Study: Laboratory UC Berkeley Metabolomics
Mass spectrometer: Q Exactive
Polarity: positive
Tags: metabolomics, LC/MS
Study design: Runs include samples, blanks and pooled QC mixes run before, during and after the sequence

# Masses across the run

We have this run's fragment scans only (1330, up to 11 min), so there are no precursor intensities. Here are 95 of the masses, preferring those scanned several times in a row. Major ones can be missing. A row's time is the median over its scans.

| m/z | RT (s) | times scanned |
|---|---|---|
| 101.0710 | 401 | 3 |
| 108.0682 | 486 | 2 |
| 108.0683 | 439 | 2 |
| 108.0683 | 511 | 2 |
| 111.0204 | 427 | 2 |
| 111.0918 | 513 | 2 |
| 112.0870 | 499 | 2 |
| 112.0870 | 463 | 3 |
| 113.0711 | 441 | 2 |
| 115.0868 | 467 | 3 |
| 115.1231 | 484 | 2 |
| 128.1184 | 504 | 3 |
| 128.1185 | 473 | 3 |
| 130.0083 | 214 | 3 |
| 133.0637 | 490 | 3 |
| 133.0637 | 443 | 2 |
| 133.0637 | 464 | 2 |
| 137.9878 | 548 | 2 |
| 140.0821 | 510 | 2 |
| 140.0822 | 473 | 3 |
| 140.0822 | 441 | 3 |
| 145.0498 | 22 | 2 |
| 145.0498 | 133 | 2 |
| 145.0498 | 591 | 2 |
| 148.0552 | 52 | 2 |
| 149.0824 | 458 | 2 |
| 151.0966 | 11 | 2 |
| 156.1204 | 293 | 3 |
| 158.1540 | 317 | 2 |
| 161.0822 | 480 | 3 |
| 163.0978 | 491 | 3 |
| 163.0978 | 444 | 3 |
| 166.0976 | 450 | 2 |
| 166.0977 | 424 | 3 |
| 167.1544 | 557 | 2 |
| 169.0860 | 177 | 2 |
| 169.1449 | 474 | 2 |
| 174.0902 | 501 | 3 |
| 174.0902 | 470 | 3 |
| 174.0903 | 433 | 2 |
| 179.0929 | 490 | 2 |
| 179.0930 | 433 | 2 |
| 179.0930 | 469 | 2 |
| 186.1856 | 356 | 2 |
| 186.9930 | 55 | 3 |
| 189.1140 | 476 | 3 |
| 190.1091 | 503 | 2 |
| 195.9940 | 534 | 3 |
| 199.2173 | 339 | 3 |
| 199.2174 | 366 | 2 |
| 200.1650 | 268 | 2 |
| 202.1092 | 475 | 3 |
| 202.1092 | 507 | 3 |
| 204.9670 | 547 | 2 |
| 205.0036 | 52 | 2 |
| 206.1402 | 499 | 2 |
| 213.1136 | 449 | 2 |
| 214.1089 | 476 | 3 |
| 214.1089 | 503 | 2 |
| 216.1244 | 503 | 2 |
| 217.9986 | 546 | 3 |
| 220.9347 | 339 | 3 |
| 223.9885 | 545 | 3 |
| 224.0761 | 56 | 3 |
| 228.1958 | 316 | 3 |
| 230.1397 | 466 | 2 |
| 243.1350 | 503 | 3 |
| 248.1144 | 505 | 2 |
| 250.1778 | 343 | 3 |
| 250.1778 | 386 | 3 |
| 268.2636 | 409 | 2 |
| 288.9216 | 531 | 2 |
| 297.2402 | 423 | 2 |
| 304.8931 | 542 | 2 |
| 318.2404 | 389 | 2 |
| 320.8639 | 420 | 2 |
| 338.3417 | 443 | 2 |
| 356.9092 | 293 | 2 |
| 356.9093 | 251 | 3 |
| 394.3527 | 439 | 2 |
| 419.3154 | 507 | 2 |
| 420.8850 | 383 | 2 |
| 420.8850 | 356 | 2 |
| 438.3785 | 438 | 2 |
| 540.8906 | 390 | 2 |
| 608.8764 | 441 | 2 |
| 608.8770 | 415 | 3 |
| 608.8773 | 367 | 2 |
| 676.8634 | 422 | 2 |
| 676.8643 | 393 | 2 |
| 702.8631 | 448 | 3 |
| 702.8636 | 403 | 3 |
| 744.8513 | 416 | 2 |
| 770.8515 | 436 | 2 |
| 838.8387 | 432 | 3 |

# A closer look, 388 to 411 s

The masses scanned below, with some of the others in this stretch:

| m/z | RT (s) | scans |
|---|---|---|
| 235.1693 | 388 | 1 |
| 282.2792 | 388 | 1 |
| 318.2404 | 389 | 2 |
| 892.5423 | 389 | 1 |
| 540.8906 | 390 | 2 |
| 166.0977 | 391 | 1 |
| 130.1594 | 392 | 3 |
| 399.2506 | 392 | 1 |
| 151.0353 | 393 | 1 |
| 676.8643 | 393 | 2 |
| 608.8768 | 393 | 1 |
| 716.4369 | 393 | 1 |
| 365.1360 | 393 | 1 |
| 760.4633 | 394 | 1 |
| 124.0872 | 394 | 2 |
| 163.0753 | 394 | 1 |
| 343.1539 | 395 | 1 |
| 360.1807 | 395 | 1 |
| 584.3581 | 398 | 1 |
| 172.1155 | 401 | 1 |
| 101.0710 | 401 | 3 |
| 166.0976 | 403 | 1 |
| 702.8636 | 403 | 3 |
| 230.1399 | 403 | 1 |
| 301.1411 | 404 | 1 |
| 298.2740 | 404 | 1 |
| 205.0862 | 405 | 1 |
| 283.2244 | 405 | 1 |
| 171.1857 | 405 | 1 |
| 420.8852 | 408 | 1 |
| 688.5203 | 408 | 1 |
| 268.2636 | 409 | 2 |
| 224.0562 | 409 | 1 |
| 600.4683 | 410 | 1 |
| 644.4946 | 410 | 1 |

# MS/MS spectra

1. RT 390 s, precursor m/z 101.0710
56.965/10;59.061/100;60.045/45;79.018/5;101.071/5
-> Best ion formula, uncertain: C4H9N2O+. Estimated probability 0.88.
Fragment ions:
  101.071 C4H9N2O+ (precursor)
  60.045 C2H6NO+ loss of C2H3N
  59.061 C2H7N2+ loss of C2H2O

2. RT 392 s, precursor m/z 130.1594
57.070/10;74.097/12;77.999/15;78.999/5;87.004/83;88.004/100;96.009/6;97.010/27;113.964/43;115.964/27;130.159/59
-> Composition C8H20N+; not identified further. Possibly formed in the source. Some main peaks are unassigned, so the spectrum may be mixed.

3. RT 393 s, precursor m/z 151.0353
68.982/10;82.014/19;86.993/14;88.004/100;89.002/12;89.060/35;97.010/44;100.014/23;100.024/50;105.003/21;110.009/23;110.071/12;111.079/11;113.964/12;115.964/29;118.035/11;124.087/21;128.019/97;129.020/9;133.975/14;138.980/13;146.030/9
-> Unknown.

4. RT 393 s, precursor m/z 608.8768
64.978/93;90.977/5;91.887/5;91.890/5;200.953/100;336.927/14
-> Reads as inorganic or metal-containing ion. Estimated probability 0.80.

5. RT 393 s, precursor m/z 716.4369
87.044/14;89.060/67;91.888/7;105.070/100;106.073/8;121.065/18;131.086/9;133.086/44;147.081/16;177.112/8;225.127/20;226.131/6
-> Best ion formula, uncertain: C40H62NO10+. Estimated probability 0.57.
Fragment ions:
  225.127 C16H17O+
  147.081 C10H11O+
  131.086 C10H11+
  121.065 C8H9O+
  105.070 C8H9+
  87.044 C4H7O2+

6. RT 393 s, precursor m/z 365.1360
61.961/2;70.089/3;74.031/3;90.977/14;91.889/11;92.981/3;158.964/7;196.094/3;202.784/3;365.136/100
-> Composition C20H22NaO5+; not identified further. This ion alone may not settle the call.

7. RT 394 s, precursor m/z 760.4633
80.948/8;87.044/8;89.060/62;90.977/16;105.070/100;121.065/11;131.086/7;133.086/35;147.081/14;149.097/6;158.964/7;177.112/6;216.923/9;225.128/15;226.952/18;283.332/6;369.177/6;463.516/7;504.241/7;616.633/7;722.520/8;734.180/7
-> Low-mass fragments fit 149.097 C10H13O+, 133.086 C6H13O3+, 131.086 C10H11+, 121.065 C8H9O+, 105.070 C8H9+, 89.060 C4H9O2+, 87.044 C4H7O2+.

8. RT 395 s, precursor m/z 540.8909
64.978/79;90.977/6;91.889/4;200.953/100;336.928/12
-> Reads as inorganic or metal-containing ion. Estimated probability 0.80.

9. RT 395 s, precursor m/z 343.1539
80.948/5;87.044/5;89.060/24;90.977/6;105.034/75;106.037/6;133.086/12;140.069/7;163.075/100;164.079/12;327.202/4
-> [M+H]+ of C20H22O5; best candidate, uncertain: Di(propylene glycol) dibenzoate, CC(COCC(C)OC(=O)c1ccccc1)OC(=O)c1ccccc1. Estimated probability 0.59.
Possible structures for C20H22O5 [M+H]+ (probability):
  Di(propylene glycol) dibenzoate, CC(COCC(C)OC(=O)c1ccccc1)OC(=O)c1ccccc1 (59%)
  2-(2-benzoyloxypropoxy)propyl benzoate, CC(COC(=O)c1ccccc1)OCC(C)OC(=O)c1ccccc1 (11%)
  3-(3-benzoyloxypropoxy)propyl benzoate, O=C(OCCCOCCCOC(=O)c1ccccc1)c1ccccc1 (10%)
  2-(1-benzoyloxypropan-2-yloxy)propyl benzoate, CC(COC(=O)c1ccccc1)OC(C)COC(=O)c1ccccc1 (9%)
  something else (11%)
Fragment ions:
  163.075 C10H11O2+
  105.034 C7H5O+
  87.044 C4H7O2+

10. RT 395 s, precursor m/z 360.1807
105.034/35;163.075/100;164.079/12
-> Elutes with scan 9, and together they fit one molecule, C20H22O5, as [M+H]+ there and [M+NH4]+ here. [M+NH4]+ of C20H22O5; best candidate, uncertain: Di(propylene glycol) dibenzoate, CC(COCC(C)OC(=O)c1ccccc1)OC(=O)c1ccccc1. Estimated probability 0.62. Likely class: Benzene and substituted derivatives.
Possible structures for C20H22O5 [M+NH4]+ (probability):
  Di(propylene glycol) dibenzoate, CC(COCC(C)OC(=O)c1ccccc1)OC(=O)c1ccccc1 (62%)
  2-(2-benzoyloxypropoxy)propyl benzoate, CC(COC(=O)c1ccccc1)OCC(C)OC(=O)c1ccccc1 (14%)
  2-(1-benzoyloxypropan-2-yloxy)propyl benzoate, CC(COC(=O)c1ccccc1)OC(C)COC(=O)c1ccccc1 (6%)
  3-(3-benzoyloxypropoxy)propyl benzoate, O=C(OCCCOCCCOC(=O)c1ccccc1)c1ccccc1 (4%)
  something else (14%)
Fragment ions:
  163.075 C10H11O2+
  105.034 C7H5O+

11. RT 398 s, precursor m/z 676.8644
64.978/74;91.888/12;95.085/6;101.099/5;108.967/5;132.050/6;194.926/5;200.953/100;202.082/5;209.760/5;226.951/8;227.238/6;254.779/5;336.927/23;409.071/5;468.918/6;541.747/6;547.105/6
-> Reads as inorganic or metal-containing ion. Estimated probability 0.80.

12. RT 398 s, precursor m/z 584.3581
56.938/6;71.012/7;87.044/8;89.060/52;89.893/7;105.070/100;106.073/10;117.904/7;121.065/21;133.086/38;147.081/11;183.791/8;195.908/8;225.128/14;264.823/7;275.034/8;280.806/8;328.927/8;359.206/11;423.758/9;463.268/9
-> Low-mass fragments fit 133.086 C6H13O3+, 121.065 C8H9O+, 105.070 C8H9+, 89.060 C4H9O2+, 87.044 C4H7O2+. Formula candidates: C34H50NO7+ 0.41.

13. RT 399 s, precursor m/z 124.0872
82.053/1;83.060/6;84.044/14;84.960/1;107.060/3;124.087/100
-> Best ion formula, uncertain: C6H10N3+.

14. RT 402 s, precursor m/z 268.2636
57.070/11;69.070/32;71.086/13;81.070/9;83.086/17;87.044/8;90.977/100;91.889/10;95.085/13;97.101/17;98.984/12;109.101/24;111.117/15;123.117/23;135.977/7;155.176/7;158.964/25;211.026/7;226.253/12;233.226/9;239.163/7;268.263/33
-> Best ion formula, uncertain: C17H34NO+. Estimated probability 0.89.
Fragment ions:
  268.263 C17H34NO+ (precursor)
  233.226 C17H29+ loss of H2O + NH3
  226.253 C15H32N+ loss of C2H2O
  123.117 C9H15+
  111.117 C8H15+
  109.101 C8H13+
  97.101 C7H13+
  95.085 C7H11+
  83.086 C6H11+
  81.070 C6H9+
  71.086 C5H11+
  69.070 C5H9+
  57.070 C4H9+

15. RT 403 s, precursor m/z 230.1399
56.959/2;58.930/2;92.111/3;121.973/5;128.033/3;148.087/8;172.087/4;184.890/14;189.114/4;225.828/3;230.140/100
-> Composition C12H16N5+; not identified further. A better scan would help confirm this.

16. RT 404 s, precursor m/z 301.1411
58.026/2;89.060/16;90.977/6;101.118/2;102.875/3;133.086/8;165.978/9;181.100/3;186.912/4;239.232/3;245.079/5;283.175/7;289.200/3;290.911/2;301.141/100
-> Best ion formula, uncertain: C16H22NaO4+.

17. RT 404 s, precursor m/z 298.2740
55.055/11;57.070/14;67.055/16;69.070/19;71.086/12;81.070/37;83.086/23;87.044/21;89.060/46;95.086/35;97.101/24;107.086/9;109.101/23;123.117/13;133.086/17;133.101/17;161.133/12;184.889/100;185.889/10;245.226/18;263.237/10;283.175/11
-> Composition C18H36NO2+; not identified further. Estimated probability 0.99.
Fragment ions:
  263.237 C18H31O+ loss of H2O + NH3
  245.226 C18H29+ loss of 2 H2O + NH3
  161.133 C12H17+
  133.101 C10H13+
  123.117 C9H15+
  109.101 C8H13+
  107.086 C8H11+
  97.101 C7H13+
  95.086 C7H11+
  87.044 C4H7O2+
  83.086 C6H11+
  81.070 C6H9+
  71.086 C5H11+
  69.070 C5H9+
  67.055 C5H7+
  57.070 C4H9+
  55.055 C4H7+

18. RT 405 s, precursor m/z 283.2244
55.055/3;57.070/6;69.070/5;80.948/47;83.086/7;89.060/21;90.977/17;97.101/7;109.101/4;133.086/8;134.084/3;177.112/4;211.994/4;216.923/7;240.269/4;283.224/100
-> Reads as inorganic or metal-containing ion. A better scan would help confirm this. Estimated probability 0.78.

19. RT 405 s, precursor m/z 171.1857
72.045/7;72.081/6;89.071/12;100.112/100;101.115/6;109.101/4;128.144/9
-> C10H23N2+; most likely C10H22N2 as [M+H]+. No structure assigned. Estimated probability 0.89.
Fragment ions:
  128.144 C8H18N+ loss of C2H5N
  100.112 C6H14N+ loss of C4H9N
  72.081 C4H10N+ loss of C6H13N

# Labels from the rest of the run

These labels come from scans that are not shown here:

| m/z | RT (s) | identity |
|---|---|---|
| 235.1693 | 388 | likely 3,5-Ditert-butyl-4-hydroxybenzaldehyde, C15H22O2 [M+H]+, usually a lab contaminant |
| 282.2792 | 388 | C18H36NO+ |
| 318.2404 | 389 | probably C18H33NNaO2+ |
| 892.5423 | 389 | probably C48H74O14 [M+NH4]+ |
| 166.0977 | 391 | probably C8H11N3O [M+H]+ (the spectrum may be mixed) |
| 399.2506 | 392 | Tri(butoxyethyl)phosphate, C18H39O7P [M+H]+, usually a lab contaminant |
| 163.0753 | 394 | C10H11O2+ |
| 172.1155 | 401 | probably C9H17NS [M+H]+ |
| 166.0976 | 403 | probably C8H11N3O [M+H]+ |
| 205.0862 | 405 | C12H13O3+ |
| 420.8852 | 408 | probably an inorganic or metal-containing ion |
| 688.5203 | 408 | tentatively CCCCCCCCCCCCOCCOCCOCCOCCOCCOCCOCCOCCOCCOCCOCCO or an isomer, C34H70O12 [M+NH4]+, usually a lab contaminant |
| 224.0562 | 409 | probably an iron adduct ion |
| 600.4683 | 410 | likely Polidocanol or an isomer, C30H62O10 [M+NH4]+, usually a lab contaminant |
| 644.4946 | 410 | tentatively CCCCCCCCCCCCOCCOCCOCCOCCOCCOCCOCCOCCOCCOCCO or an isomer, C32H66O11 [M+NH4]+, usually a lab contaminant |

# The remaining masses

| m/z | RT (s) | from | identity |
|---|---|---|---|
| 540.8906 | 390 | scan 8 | probably an inorganic or metal-containing ion |
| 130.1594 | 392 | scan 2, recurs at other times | probably C8H20N+ (the spectrum may be mixed) (perhaps background, or a peak's tail) |
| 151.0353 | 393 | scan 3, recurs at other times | unassigned (perhaps background, or a peak's tail) |
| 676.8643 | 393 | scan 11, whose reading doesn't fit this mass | unassigned |
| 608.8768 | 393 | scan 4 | probably an inorganic or metal-containing ion |
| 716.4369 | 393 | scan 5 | tentatively C40H62NO10+ |
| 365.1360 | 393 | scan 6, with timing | probably [M+Na]+ of the molecule that gives 343.1539 (tentatively Di(propylene glycol) dibenzoate), usually a lab contaminant |
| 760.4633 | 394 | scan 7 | unassigned |
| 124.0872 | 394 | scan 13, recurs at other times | tentatively C6H10N3+ (perhaps background, or a peak's tail) |
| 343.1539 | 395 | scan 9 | tentatively Di(propylene glycol) dibenzoate, C20H22O5 [M+H]+, usually a lab contaminant |
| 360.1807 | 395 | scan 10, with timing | probably [M+NH4]+ of the molecule that gives 343.1539 (tentatively Di(propylene glycol) dibenzoate), usually a lab contaminant |
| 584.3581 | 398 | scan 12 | unassigned |
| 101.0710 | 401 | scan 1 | tentatively C4H9N2O+ |
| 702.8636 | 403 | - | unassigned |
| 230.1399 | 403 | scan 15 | probably C12H16N5+ |
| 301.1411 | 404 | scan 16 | tentatively C16H22NaO4+ |
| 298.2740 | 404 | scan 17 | C18H36NO2+ |
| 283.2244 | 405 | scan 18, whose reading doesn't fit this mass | unassigned |
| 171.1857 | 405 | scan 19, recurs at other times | probably C10H22N2 [M+H]+ (perhaps background, or a peak's tail) |
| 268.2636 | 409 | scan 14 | tentatively C17H34NO+ |

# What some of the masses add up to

- At 395 s, 3 masses probably come from one molecule, tentatively Di(propylene glycol) dibenzoate (C20H22O5), usually a lab contaminant: 343.1539 [M+H]+, 365.1360 [M+Na]+ and 360.1807 [M+NH4]+.